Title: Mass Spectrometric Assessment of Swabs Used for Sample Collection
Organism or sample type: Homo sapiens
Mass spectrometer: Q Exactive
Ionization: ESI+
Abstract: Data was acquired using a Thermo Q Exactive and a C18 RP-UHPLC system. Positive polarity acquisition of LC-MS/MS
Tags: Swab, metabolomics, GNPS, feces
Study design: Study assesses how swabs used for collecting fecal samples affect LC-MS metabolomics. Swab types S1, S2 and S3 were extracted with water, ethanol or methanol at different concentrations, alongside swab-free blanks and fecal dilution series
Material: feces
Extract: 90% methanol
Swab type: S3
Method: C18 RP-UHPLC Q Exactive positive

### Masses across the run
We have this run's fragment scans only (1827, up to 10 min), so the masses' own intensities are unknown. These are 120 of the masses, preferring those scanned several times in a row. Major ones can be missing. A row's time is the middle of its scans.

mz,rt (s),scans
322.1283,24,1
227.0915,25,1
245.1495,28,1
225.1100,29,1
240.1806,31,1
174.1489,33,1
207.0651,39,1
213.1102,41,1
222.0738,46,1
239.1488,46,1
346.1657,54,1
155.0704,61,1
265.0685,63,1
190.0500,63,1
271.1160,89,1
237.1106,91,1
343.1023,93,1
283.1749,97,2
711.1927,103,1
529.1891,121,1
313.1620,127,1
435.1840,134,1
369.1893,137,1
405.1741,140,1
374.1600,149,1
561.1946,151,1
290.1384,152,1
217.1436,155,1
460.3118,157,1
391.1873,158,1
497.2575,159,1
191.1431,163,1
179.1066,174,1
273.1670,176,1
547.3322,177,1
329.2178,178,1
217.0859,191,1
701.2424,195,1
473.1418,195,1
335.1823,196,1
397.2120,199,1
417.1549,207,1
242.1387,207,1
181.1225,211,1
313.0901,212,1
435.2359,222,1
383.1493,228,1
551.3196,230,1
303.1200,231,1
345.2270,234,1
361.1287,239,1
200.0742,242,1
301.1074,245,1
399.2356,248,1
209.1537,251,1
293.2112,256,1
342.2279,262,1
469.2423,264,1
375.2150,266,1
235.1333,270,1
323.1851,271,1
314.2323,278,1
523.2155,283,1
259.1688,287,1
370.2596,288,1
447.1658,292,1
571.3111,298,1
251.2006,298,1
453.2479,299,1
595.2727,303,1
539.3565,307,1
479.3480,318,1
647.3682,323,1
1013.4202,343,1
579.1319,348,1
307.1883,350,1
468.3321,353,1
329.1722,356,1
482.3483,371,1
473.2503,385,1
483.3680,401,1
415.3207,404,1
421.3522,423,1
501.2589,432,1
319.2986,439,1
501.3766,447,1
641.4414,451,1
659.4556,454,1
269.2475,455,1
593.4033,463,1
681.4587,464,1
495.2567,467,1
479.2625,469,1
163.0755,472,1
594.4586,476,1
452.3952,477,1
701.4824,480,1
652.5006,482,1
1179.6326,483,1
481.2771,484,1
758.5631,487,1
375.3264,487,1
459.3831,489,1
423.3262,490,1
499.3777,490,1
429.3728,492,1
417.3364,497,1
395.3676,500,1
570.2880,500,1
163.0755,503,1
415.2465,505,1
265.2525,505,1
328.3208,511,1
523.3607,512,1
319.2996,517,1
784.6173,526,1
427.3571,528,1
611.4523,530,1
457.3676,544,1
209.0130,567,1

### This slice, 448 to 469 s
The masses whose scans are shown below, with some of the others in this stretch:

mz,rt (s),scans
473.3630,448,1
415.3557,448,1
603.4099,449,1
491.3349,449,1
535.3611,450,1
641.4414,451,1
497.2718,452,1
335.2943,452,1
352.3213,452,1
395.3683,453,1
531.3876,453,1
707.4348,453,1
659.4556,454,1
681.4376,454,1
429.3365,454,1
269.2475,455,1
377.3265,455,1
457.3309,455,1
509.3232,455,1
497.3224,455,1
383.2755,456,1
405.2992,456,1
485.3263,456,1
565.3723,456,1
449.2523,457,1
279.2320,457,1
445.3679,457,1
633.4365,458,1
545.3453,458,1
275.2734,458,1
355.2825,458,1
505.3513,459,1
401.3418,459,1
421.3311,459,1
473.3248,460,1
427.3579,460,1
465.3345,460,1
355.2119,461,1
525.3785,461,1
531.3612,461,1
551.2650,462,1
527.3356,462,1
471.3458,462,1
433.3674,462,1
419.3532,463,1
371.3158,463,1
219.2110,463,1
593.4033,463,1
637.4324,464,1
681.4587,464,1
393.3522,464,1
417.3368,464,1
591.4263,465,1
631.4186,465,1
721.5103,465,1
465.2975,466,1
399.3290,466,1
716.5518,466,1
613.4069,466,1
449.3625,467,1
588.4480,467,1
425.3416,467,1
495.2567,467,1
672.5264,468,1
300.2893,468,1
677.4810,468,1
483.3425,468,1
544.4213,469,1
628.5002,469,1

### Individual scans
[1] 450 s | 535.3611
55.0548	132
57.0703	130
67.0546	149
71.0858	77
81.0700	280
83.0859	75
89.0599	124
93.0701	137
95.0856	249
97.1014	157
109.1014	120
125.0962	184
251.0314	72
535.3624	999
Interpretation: Small ions: 109.1014 C8H13+, 97.1014 C7H13+, 95.0856 C7H11+, 93.0701 C7H9+, 89.0599 C4H9O2+, 83.0859 C6H11+, 81.0700 C6H9+, 71.0858 C5H11+, 67.0546 C5H7+, 57.0703 C4H9+, 55.0548 C4H7+. Formula candidates: C31H51O7+, score 0.25. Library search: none.

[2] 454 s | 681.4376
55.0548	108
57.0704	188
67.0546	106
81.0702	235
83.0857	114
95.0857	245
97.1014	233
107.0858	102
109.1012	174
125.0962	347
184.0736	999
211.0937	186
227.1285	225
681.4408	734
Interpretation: Formula candidates: C41H61O8+, score 0.58. If right, neutral C41H60O8, [M+H]+. Assuming C41H61O8+: fragment formulas: 227.1285 C12H19O4+, 109.1012 C8H13+, 107.0858 C8H11+, 97.1014 C7H13+, 95.0857 C7H11+, 83.0857 C6H11+, 81.0702 C6H9+, 67.0546 C5H7+, 57.0704 C4H9+, 55.0548 C4H7+. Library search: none.

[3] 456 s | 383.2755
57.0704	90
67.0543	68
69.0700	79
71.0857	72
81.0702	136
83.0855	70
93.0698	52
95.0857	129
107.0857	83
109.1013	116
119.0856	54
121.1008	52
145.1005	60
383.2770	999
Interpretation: Tentative composition C20H40NaO5+. Another ion of the same compound would help confirm this. (p = 0.69).
Peaks: 57.0704 = C4H9+; 67.0543 = C5H7+; 69.0700 = C5H9+; 71.0857 = C5H11+; 81.0702 = C6H9+; 83.0855 = C6H11+; 93.0698 = C7H9+; 95.0857 = C7H11+; 107.0857 = C8H11+; 109.1013 = C8H13+; 119.0856 = C9H11+; 145.1005 = C11H13+; 383.2770 = C20H40NaO5+ (precursor)

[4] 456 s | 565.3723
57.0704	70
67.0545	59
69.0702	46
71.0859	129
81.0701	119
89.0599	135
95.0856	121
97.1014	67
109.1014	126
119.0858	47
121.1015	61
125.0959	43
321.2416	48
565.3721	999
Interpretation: Tentative composition C32H53O8+. A better scan would help confirm this. (p = 0.74).
Peaks: 57.0704 = C4H9+; 67.0545 = C5H7+; 69.0702 = C5H9+; 71.0859 = C5H11+; 81.0701 = C6H9+; 95.0856 = C7H11+; 97.1014 = C7H13+; 109.1014 = C8H13+; 119.0858 = C9H11+; 321.2416 = C20H33O3+; 565.3721 = C32H53O8+ (precursor)

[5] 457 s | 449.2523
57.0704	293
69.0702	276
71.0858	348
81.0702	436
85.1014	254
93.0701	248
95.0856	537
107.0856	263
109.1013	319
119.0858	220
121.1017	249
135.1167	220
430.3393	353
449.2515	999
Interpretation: Small ions: 135.1167 C10H15+, 119.0858 C9H11+, 109.1013 C8H13+, 107.0856 C8H11+, 95.0856 C7H11+, 93.0701 C7H9+, 85.1014 C6H13+, 81.0702 C6H9+, 71.0858 C5H11+, 69.0702 C5H9+, 57.0704 C4H9+. No formula scored well. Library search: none.

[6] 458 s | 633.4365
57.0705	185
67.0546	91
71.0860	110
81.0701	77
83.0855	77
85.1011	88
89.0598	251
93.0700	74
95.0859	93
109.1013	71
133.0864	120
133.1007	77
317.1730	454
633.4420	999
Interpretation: Small ions: 109.1013 C8H13+, 95.0859 C7H11+, 93.0700 C7H9+, 89.0598 C4H9O2+, 85.1011 C6H13+, 83.0855 C6H11+, 81.0701 C6H9+, 71.0860 C5H11+, 67.0546 C5H7+, 57.0705 C4H9+. No formula scored well. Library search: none.

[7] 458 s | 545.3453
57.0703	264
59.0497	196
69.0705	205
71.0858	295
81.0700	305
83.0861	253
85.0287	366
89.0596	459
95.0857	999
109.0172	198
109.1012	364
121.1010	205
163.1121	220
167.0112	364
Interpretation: Small ions: 163.1121 C11H15O+, 109.1012 C8H13+, 95.0857 C7H11+, 89.0596 C4H9O2+, 85.0287 C4H5O2+, 83.0861 C6H11+, 81.0700 C6H9+, 71.0858 C5H11+, 69.0705 C5H9+, 59.0497 C3H7O+, 57.0703 C4H9+. Formula candidates: C25H54O10P+, score 0.23; C30H50NaO7+, score 0.18. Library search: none.

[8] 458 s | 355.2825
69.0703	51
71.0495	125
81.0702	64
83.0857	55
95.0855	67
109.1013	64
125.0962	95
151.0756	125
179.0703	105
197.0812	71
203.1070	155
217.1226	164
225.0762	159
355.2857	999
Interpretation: Composition C21H39O4+; not identified further. (p = 0.92).
Peaks: 69.0703 = C5H9+; 71.0495 = C4H7O+; 81.0702 = C6H9+; 83.0857 = C6H11+; 95.0855 = C7H11+; 109.1013 = C8H13+; 151.0756 = C9H11O2+; 355.2857 = C21H39O4+ (precursor)

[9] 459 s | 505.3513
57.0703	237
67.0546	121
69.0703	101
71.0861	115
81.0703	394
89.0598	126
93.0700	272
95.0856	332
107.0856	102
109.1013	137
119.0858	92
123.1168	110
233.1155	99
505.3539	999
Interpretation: Tentative composition C30H49O6+. (p = 0.83).
Peaks: 57.0703 = C4H9+; 67.0546 = C5H7+; 69.0703 = C5H9+; 71.0861 = C5H11+; 81.0703 = C6H9+; 93.0700 = C7H9+; 95.0856 = C7H11+; 107.0856 = C8H11+; 109.1013 = C8H13+; 119.0858 = C9H11+; 123.1168 = C9H15+; 505.3539 = C30H49O6+ (precursor)

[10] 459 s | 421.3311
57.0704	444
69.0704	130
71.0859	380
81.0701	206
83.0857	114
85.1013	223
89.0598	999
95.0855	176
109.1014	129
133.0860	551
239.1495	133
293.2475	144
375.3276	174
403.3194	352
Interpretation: Tentative composition C26H45O4+. (p = 0.87).
Peaks: 57.0704 = C4H9+; 69.0704 = C5H9+; 71.0859 = C5H11+; 81.0701 = C6H9+; 83.0857 = C6H11+; 85.1013 = C6H13+; 95.0855 = C7H11+; 109.1014 = C8H13+; 293.2475 = C19H33O2+ (loss of C7H12O2); 375.3276 = C25H43O2+ (loss of CH2O2); 403.3194 = C26H43O3+ (loss of H2O)

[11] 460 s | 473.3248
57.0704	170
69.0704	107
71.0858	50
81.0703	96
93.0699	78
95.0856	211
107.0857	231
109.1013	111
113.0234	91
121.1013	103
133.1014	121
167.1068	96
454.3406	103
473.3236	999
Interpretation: Tentative composition C27H46NaO5+. (p = 0.59).
Peaks: 57.0704 = C4H9+; 69.0704 = C5H9+; 71.0858 = C5H11+; 81.0703 = C6H9+; 93.0699 = C7H9+; 95.0856 = C7H11+; 107.0857 = C8H11+; 109.1013 = C8H13+; 113.0234 = C5H5O3+; 167.1068 = C10H15O2+; 473.3236 = C27H46NaO5+ (precursor)

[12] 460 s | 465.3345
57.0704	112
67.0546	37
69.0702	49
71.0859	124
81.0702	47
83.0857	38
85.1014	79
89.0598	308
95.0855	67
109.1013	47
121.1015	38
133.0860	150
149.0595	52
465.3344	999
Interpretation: Tentative composition C29H46NaO3+. A better scan would help confirm this. (p = 0.70).
Peaks: 57.0704 = C4H9+; 67.0546 = C5H7+; 69.0702 = C5H9+; 71.0859 = C5H11+; 81.0702 = C6H9+; 83.0857 = C6H11+; 85.1014 = C6H13+; 95.0855 = C7H11+; 109.1013 = C8H13+; 149.0595 = C9H9O2+; 465.3344 = C29H46NaO3+ (precursor)
Candidates for C29H46O3 [M+Na]+, with the chance of each: Testosterone decanoate, CCCCCCCCCC(=O)OC1CCC2C3CCC4=CC(=O)CCC4(C)C3CCC12C (6%); CC(=O)Oc1cc(C)c2c(c1)C=CC(C)(CCCC(C)CCCC(C)CCCC(C)C)O2 (3%); Nandrolone undecanoate, CCCCCCCCCCC(=O)OC1CCC2C3CCC4=CC(=O)CCC4C3CCC12C (3%); something else (88%)

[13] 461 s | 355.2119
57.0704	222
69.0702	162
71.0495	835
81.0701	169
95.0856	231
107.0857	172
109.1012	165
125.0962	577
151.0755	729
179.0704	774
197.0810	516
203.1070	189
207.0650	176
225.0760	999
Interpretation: Likely formula C19H30O6 ([M+H]+, ion C19H31O6+). (p = 0.81).
Peaks: 57.0704 = C4H9+; 69.0702 = C5H9+; 71.0495 = C4H7O+; 81.0701 = C6H9+; 95.0856 = C7H11+; 107.0857 = C8H11+; 109.1012 = C8H13+; 151.0755 = C9H11O2+; 179.0704 = C10H11O3+ (loss of C9H20O3); 197.0810 = C10H13O4+ (loss of C9H18O2); 225.0760 = C11H13O5+ (loss of C8H18O)

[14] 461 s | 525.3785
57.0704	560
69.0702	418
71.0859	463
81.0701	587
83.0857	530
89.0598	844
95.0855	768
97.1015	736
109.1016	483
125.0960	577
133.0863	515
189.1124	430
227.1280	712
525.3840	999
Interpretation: Formula candidates: C30H53O7+, score 0.86. If right, neutral C30H52O7, [M+H]+. Assuming C30H53O7+: assigned product ions: 227.1280 C12H19O4+, 189.1124 C9H17O4+, 109.1016 C8H13+, 97.1015 C7H13+, 95.0855 C7H11+, 83.0857 C6H11+, 81.0701 C6H9+, 71.0859 C5H11+, 69.0702 C5H9+, 57.0704 C4H9+. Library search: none.

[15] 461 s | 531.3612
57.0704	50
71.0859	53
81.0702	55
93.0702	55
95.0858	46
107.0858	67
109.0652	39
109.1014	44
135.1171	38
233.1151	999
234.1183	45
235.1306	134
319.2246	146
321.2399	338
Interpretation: Small ions: 107.0858 C8H11+, 93.0702 C7H9+, 81.0702 C6H9+, 71.0859 C5H11+, 57.0704 C4H9+. No formula scored well. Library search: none.

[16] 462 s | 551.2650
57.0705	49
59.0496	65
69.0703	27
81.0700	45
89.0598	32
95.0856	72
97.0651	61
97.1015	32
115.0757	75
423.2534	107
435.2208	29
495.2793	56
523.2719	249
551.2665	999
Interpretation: Mass differences fit CO to 523.2719. Small ions: 115.0757 C6H11O2+, 97.1015 C7H13+, 97.0651 C6H9O+, 95.0856 C7H11+, 89.0598 C4H9O2+, 81.0700 C6H9+, 69.0703 C5H9+, 59.0496 C3H7O+, 57.0705 C4H9+. Formula candidates: C27H44NaO8S+, score 0.24. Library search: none.

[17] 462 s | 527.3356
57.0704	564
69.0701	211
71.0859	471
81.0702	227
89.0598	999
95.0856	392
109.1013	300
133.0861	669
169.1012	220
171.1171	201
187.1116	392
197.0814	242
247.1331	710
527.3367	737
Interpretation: Tentative composition C30H48NaO6+. Another ion of the same compound would help confirm this. (p = 0.66).
Peaks: 57.0704 = C4H9+; 69.0701 = C5H9+; 71.0859 = C5H11+; 81.0702 = C6H9+; 95.0856 = C7H11+; 109.1013 = C8H13+; 169.1012 = C13H13+; 171.1171 = C13H15+; 187.1116 = C13H15O+; 197.0814 = C10H13O4+; 247.1331 = C15H19O3+; 527.3367 = C30H48NaO6+ (precursor)

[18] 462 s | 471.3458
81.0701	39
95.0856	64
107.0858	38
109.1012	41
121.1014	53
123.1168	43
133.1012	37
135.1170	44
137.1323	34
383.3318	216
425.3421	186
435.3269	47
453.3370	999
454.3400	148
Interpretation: Tentative composition C30H47O4+. A better scan would help confirm this. (p = 0.54).
Peaks: 95.0856 = C7H11+; 109.1012 = C8H13+; 123.1168 = C9H15+; 135.1170 = C10H15+; 383.3318 = C27H43O+ (loss of C3H4O3); 425.3421 = C29H45O2+ (loss of CH2O2); 435.3269 = C30H43O2+ (loss of 2 H2O); 453.3370 = C30H45O3+ (loss of H2O)

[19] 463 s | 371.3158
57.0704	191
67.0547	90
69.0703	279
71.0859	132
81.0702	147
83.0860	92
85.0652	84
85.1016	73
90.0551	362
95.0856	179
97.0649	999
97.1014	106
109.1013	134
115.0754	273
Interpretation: Likely formula C22H42O4 ([M+H]+, ion C22H43O4+). (p = 0.85).
Peaks: 57.0704 = C4H9+; 67.0547 = C5H7+; 69.0703 = C5H9+; 71.0859 = C5H11+; 81.0702 = C6H9+; 83.0860 = C6H11+; 85.0652 = C5H9O+; 85.1016 = C6H13+; 95.0856 = C7H11+; 97.0649 = C6H9O+; 97.1014 = C7H13+; 109.1013 = C8H13+; 115.0754 = C6H11O2+

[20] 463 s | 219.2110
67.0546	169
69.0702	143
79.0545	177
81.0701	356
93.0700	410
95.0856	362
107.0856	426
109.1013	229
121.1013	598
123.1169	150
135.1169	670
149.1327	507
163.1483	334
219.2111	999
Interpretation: Composition C16H27+; not identified further. (p = 1.00).
Peaks: 67.0546 = C5H7+ (loss of C11H20); 69.0702 = C5H9+ (loss of C11H18); 79.0545 = C6H7+ (loss of C10H20); 81.0701 = C6H9+ (loss of C10H18); 93.0700 = C7H9+ (loss of C9H18); 95.0856 = C7H11+ (loss of C9H16); 107.0856 = C8H11+ (loss of C8H16); 109.1013 = C8H13+ (loss of C8H14); 123.1169 = C9H15+ (loss of C7H12); 135.1169 = C10H15+ (loss of C6H12); 149.1327 = C11H17+ (loss of C5H10); 163.1483 = C12H19+ (loss of C4H8); 219.2111 = C16H27+ (precursor)

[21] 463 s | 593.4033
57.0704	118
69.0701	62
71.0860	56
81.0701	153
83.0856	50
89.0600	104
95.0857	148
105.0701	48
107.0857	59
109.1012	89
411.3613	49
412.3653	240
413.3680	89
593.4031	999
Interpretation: Composition C32H58NaO8+; not identified further. Another ion of the same compound would help confirm this. (p = 0.95).
Peaks: 57.0704 = C4H9+; 69.0701 = C5H9+; 71.0860 = C5H11+; 81.0701 = C6H9+; 83.0856 = C6H11+; 95.0857 = C7H11+; 105.0701 = C8H9+; 107.0857 = C8H11+; 109.1012 = C8H13+; 593.4031 = C32H58NaO8+ (precursor)

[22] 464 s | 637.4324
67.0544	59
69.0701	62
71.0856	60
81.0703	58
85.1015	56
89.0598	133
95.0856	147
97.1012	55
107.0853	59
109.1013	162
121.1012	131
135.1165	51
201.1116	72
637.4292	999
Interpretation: Small ions: 135.1165 C10H15+, 109.1013 C8H13+, 107.0853 C8H11+, 97.1012 C7H13+, 95.0856 C7H11+, 89.0598 C4H9O2+, 85.1015 C6H13+, 81.0703 C6H9+, 71.0856 C5H11+, 69.0701 C5H9+, 67.0544 C5H7+. Formula candidates: C36H61O9+, score 0.37. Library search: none.

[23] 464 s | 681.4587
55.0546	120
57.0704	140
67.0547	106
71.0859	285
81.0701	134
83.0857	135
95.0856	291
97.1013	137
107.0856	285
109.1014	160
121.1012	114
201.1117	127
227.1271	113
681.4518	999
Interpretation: Small ions: 109.1014 C8H13+, 107.0856 C8H11+, 97.1013 C7H13+, 95.0856 C7H11+, 83.0857 C6H11+, 81.0701 C6H9+, 71.0859 C5H11+, 67.0547 C5H7+, 57.0704 C4H9+, 55.0546 C4H7+. Formula candidates: C38H65O10+, score 0.24. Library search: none.

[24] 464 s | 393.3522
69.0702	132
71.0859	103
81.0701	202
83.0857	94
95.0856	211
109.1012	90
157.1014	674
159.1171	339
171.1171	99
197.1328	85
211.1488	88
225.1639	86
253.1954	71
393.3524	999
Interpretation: Tentative composition C29H45+. Another ion of the same compound would help confirm this. (p = 0.51).
Peaks: 69.0702 = C5H9+; 71.0859 = C5H11+; 81.0701 = C6H9+; 83.0857 = C6H11+; 95.0856 = C7H11+; 109.1012 = C8H13+; 157.1014 = C12H13+; 159.1171 = C12H15+; 171.1171 = C13H15+; 197.1328 = C15H17+ (loss of C14H28); 211.1488 = C16H19+ (loss of C13H26); 225.1639 = C17H21+ (loss of C12H24); 253.1954 = C19H25+ (loss of C10H20); 393.3524 = C29H45+ (precursor)

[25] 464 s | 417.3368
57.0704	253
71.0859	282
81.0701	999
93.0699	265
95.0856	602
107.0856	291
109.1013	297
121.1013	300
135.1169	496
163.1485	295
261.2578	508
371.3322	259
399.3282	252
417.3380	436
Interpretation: Composition C27H45O3+; not identified further. (p = 1.00).
Peaks: 57.0704 = C4H9+; 71.0859 = C5H11+; 81.0701 = C6H9+; 93.0699 = C7H9+; 95.0856 = C7H11+; 107.0856 = C8H11+; 109.1013 = C8H13+; 135.1169 = C10H15+; 163.1485 = C12H19+; 261.2578 = C19H33+ (loss of C8H12O3); 371.3322 = C26H43O+ (loss of CH2O2); 417.3380 = C27H45O3+ (precursor)

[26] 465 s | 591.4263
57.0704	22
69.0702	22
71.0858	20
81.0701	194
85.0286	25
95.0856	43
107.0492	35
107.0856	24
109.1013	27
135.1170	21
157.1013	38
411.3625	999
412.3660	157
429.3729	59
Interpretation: Tentatively CCC(CCC(C)C1CCC2C3C(=O)C=C4CC(OC5OC(CO)C(O)C(O)C5O)CCC4(C)C3CCC12C)C(C)C or a related isomer (C35H58O7, [M+H]+). (p = 0.67).
Peaks: 81.0701 = C6H9+; 95.0856 = C7H11+; 411.3625 = C29H47O+ (loss of C6H12O6); 429.3729 = C29H49O2+ (loss of C6H10O5)

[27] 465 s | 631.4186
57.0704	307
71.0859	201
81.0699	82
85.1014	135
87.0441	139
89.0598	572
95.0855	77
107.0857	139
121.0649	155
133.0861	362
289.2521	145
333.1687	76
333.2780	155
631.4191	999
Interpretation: Small ions: 121.0649 C8H9O+, 107.0857 C8H11+, 95.0855 C7H11+, 89.0598 C4H9O2+, 87.0441 C4H7O2+, 85.1014 C6H13+, 81.0699 C6H9+, 71.0859 C5H11+, 57.0704 C4H9+. Formula candidates: C37H59O8+, score 0.40. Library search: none.

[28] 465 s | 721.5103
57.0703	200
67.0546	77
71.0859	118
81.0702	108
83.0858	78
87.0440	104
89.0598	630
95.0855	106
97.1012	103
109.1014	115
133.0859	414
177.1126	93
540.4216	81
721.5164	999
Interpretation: Formula candidates: C38H73O12+, score 0.71; C39H69N4O8+, score 0.29. If right, neutral C38H72O12, [M+H]+. Assuming C38H73O12+: assigned product ions: 177.1126 C8H17O4+, 109.1014 C8H13+, 97.1012 C7H13+, 95.0855 C7H11+, 89.0598 C4H9O2+, 87.0440 C4H7O2+, 83.0858 C6H11+, 81.0702 C6H9+, 71.0859 C5H11+, 67.0546 C5H7+, 57.0703 C4H9+. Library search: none.

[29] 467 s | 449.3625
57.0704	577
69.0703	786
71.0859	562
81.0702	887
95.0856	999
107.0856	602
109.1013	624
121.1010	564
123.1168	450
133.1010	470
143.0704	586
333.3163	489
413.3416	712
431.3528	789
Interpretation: Composition C28H49O4+; not identified further. (p = 1.00).
Peaks: 57.0704 = C4H9+; 69.0703 = C5H9+; 71.0859 = C5H11+; 81.0702 = C6H9+; 95.0856 = C7H11+; 107.0856 = C8H11+; 109.1013 = C8H13+; 123.1168 = C9H15+; 143.0704 = C7H11O3+; 333.3163 = C23H41O+ (loss of C5H8O3); 413.3416 = C28H45O2+ (loss of 2 H2O); 431.3528 = C28H47O3+ (loss of H2O)

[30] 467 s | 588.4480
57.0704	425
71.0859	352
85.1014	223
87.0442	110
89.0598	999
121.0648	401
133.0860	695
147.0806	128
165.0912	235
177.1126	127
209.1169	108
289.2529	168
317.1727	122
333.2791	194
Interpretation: Tentatively CCCCCCCCCCCCc1ccc(OCCOCCOCCOCCOCCOCCOCCO)cc1 or a related isomer (C32H58O8, [M+NH4]+). (p = 0.52).
Peaks: 57.0704 = C4H9+; 71.0859 = C5H11+; 85.1014 = C6H13+; 87.0442 = C4H7O2+; 121.0648 = C8H9O+; 147.0806 = C10H11O+; 165.0912 = C10H13O2+; 209.1169 = C12H17O3+; 289.2529 = C20H33O+
Candidates for C32H58O8 [M+NH4]+, with the chance of each: CCCCCCCCCCCCc1ccc(OCCOCCOCCOCCOCCOCCOCCO)cc1 (9%); CCCCCCCCCCC(C)c1ccc(OCCOCCOCCOCCOCCOCCOCCO)cc1 (in silico) (3%); something else (88%)

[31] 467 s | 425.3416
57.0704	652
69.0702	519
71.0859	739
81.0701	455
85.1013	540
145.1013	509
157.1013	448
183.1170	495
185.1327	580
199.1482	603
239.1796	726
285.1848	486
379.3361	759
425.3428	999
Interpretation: Composition C29H45O2+; not identified further. (p = 0.93).
Peaks: 57.0704 = C4H9+; 69.0702 = C5H9+; 71.0859 = C5H11+; 81.0701 = C6H9+; 85.1013 = C6H13+; 145.1013 = C11H13+; 157.1013 = C12H13+; 183.1170 = C14H15+; 185.1327 = C14H17+; 199.1482 = C15H19+; 239.1796 = C18H23+ (loss of C11H22O2); 285.1848 = C19H25O2+ (loss of C10H20); 379.3361 = C28H43+ (loss of CH2O2); 425.3428 = C29H45O2+ (precursor)

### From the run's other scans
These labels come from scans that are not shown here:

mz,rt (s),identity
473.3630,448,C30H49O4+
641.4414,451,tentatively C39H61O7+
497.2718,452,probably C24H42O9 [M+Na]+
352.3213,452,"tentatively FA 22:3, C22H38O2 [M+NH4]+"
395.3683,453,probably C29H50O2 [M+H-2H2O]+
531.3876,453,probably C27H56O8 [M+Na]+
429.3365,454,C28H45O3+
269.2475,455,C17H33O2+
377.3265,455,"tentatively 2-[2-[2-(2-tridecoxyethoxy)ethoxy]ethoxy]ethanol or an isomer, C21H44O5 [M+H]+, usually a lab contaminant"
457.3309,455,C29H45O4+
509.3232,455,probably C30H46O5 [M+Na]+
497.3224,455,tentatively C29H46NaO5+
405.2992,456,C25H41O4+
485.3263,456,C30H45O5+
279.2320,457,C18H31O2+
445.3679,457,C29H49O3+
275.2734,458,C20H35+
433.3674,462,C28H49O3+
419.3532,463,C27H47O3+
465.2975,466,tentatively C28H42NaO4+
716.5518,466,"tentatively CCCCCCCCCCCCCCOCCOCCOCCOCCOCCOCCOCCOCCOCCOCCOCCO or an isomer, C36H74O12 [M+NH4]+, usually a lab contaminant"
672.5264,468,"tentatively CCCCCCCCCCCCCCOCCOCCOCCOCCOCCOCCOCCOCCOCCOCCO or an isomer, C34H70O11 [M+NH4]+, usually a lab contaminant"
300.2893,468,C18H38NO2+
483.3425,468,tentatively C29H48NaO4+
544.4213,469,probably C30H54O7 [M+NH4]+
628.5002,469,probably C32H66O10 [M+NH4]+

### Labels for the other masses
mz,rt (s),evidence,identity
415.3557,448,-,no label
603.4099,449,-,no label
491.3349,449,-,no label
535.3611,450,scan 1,no label
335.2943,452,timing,probably [M+H]+ of the molecule that gives 352.3213 (tentatively FA 22:3)
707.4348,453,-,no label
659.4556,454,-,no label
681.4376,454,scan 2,no label
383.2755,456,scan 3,tentatively C20H40NaO5+
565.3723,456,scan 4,tentatively C32H53O8+
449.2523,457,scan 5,no label
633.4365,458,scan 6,no label
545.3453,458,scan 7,no label
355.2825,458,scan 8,C21H39O4+
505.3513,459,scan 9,tentatively C30H49O6+
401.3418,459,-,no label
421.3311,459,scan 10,tentatively C26H45O4+
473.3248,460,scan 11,tentatively C27H46NaO5+
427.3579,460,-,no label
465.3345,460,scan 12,tentatively C29H46NaO3+
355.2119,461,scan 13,probably C19H30O6 [M+H]+
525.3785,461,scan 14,no label
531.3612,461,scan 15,no label
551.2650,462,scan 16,no label
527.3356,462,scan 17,tentatively C30H48NaO6+
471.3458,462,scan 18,tentatively C30H47O4+
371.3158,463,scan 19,probably C22H42O4 [M+H]+
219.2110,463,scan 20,C16H27+
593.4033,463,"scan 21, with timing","probably [M+Na]+ of the molecule that gives 588.4480 (tentatively CCCCCCCCCCCCc1ccc(OCCOCCOCCOCCOCCOCCOCCO)cc1 or an isomer), usually a lab contaminant"
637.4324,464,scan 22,no label
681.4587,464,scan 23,no label
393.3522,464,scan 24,tentatively C29H45+
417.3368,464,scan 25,C27H45O3+
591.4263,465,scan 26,"tentatively CCC(CCC(C)C1CCC2C3C(=O)C=C4CC(OC5OC(CO)C(O)C(O)C5O)CCC4(C)C3CCC12C)C(C)C or an isomer, C35H58O7 [M+H]+"
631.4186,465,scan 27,no label
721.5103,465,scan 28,no label
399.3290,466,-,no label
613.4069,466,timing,probably [M+Na]+ of the molecule that gives 591.4263 (C35H58O7)
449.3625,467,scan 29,C28H49O4+
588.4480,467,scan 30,"tentatively CCCCCCCCCCCCc1ccc(OCCOCCOCCOCCOCCOCCOCCO)cc1 or an isomer, C32H58O8 [M+NH4]+, usually a lab contaminant"
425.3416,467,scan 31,C29H45O2+
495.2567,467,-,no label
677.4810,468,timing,"probably [M+Na]+ of the molecule that gives 672.5264 (C34H70O11), usually a lab contaminant"

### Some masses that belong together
- At 452 s, 2 masses probably come from one molecule, tentatively FA 22:3 (C22H38O2): 352.3213 [M+NH4]+ and 335.2943 [M+H]+.
- At 465 s, 2 masses probably come from one molecule, tentatively CCC(CCC(C)C1CCC2C3C(=O)C=C4CC(OC5OC(CO)C(O)C(O)C5O)CCC4(C)C3CCC12C)C(C)C or an isomer (C35H58O7): 591.4263 [M+H]+ and 613.4069 [M+Na]+.
- At 467 s, 2 masses probably come from one molecule, tentatively CCCCCCCCCCCCc1ccc(OCCOCCOCCOCCOCCOCCOCCO)cc1 or an isomer (C32H58O8), usually a lab contaminant: 588.4480 [M+NH4]+ and 593.4033 [M+Na]+.
- At 468 s, 2 masses probably come from one molecule, tentatively CCCCCCCCCCCCCCOCCOCCOCCOCCOCCOCCOCCOCCOCCOCCO or an isomer (C34H70O11), usually a lab contaminant: 672.5264 [M+NH4]+ and 677.4810 [M+Na]+.